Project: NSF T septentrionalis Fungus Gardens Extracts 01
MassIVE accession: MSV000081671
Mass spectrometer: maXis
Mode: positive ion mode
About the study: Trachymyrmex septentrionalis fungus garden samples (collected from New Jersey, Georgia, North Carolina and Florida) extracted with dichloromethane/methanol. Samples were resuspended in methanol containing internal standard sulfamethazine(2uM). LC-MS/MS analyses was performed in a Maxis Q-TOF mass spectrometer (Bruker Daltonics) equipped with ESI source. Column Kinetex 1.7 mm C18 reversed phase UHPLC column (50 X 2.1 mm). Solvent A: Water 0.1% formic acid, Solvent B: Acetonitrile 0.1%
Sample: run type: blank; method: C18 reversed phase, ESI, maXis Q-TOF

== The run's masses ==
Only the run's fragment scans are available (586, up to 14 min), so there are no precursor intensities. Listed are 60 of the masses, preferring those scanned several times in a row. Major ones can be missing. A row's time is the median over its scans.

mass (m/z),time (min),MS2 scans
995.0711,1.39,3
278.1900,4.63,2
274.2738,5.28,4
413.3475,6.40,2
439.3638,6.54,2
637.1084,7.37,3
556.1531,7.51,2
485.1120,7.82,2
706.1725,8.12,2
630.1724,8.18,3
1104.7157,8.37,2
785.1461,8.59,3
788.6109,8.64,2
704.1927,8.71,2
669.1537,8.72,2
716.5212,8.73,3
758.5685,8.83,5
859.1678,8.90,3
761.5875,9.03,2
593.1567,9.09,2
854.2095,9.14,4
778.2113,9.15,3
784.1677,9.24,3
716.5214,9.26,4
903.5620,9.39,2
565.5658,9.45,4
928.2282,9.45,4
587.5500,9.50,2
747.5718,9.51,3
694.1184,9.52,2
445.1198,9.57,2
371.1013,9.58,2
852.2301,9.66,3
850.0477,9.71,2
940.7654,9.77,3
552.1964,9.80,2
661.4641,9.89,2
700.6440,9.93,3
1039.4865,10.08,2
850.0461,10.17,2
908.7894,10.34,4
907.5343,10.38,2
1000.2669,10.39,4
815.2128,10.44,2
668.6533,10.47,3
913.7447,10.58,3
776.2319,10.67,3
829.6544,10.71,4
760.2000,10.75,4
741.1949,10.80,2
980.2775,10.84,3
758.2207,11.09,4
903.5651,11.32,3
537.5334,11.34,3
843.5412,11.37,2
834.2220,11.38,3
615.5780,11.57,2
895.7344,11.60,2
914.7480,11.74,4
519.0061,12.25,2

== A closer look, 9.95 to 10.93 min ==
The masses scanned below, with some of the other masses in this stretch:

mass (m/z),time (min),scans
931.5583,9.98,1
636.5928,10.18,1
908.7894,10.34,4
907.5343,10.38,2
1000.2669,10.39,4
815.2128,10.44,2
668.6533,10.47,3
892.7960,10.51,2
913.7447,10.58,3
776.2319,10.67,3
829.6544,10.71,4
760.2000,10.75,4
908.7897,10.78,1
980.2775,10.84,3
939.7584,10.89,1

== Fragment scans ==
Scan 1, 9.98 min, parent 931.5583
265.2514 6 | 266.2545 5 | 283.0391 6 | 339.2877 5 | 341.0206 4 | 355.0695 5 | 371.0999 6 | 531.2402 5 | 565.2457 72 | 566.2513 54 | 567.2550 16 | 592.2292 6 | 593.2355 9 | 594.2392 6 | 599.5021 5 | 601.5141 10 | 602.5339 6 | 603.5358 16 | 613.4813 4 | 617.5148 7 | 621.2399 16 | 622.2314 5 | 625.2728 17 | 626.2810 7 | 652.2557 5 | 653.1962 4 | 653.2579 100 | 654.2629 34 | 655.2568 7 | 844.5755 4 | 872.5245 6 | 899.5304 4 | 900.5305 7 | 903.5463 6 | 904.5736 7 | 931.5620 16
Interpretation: Ion formula probably C56H75N4O8+.
Annotated peaks: m/z 931.5620 C56H75N4O8+ (precursor); m/z 653.2579 C36H37N4O8+; m/z 565.2457 C33H33N4O5+; m/z 355.0695 C21H11N2O4+; m/z 265.2514 C18H33O+
Ranked candidates for C56H74N4O8 [M+H]+: 0.10 C=CC1=C(C)C2=NC1=CC1=NC(=C(CC)C1=CO)C=C1N=C(C(C(=O)OC)=C1C)C(C(=O)C(=O)OC)=C1NC(=C2)C(C)C1CCC(=O)OCC=C(C)CCCC(C)CCCC(C)CCCC(C)C; 0.03 C=CC1=C(C)C2=NC1=CC1=NC(=C(CC)C1=CO)C=C1N=C3C(=C1C)C(=O)OC(OC)(C(=O)OC)C3=C1NC(=C2)C(C)C1CCC(=O)OCC=C(C)CCCC(C)CCCC(C)CCCC(C)C; 0.03 C=CC1=C(C)C2=NC1=CC1=NC(=C(CC)C1=CO)C(OC)=C1N=C3C(=C1C)C(=O)C(O)(C(=O)OC)C3=C1NC(=C2)C(C)C1CCC(=O)OCC=C(C)CCCC(C)CCCC(C)CCCC(C)C; 0.84 none of these

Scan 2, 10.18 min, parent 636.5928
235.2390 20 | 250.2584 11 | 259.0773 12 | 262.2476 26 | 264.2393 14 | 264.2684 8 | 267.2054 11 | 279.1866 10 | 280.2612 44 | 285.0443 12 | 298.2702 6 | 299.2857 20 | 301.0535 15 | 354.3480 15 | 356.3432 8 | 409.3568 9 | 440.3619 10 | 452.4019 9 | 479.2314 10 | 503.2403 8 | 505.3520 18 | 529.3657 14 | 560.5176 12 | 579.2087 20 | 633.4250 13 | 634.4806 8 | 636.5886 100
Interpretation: Ion formula probably C40H78NO4+.

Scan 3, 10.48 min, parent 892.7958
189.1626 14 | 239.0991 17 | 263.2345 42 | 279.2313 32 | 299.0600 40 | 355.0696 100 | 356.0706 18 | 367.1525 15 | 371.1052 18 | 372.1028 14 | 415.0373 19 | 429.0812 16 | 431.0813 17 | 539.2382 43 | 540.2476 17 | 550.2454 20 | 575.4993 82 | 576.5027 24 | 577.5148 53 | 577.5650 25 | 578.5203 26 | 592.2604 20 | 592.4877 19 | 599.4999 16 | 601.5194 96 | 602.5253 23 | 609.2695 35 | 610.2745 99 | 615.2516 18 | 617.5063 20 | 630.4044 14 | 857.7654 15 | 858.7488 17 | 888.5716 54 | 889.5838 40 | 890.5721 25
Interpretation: Ion formula probably C55H106NO7+. This scan alone may not settle the call.

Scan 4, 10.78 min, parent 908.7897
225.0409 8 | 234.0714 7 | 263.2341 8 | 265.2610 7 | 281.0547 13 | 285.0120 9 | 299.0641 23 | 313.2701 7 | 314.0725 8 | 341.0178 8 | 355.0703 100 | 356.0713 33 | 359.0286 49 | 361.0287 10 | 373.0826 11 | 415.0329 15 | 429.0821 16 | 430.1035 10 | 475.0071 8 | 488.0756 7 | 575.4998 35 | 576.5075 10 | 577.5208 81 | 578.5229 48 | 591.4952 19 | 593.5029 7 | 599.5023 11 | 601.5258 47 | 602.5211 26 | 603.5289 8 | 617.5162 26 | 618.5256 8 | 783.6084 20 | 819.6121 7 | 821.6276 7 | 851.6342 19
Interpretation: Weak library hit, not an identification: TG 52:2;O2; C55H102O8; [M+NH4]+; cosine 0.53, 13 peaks.

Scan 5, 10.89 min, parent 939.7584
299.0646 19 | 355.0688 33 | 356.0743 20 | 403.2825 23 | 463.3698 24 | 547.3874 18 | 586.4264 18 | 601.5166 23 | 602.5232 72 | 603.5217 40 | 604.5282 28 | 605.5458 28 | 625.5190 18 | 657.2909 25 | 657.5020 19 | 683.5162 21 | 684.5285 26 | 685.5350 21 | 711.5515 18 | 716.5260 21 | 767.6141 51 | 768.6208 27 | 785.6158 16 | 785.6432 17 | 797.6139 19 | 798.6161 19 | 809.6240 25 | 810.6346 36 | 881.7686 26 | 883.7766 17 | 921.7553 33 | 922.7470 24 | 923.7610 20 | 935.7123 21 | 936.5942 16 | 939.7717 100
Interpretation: Ion formula probably C57H104NaO8+.
Annotated peaks: m/z 939.7717 C57H104NaO8+ (precursor); m/z 921.7553 C57H102NaO7+ (H2O lost); m/z 810.6346 C49H87NaO7+•; m/z 809.6240 C49H86NaO7+ (C8H18O lost); m/z 768.6208 C47H85NaO6+•; m/z 767.6141 C47H84NaO6+ (C10H20O2 lost); m/z 711.5515 C43H76NaO6+; m/z 685.5350 C41H74NaO6+; m/z 684.5285 C41H73NaO6+•; m/z 605.5458 C37H74NaO4+; m/z 603.5217 C35H71O7+

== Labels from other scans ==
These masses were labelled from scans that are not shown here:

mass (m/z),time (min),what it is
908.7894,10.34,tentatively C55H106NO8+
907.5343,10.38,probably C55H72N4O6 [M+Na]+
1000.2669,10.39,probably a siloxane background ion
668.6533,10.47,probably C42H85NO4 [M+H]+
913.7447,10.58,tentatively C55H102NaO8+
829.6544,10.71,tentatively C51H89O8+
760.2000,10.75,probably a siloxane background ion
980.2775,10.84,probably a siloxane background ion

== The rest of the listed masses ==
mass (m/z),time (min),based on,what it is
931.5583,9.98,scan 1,tentatively C56H75N4O8+
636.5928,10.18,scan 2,tentatively C40H78NO4+
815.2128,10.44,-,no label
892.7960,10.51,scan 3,tentatively C55H106NO7+
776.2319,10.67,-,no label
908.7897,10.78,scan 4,no label
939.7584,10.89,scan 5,tentatively C57H104NaO8+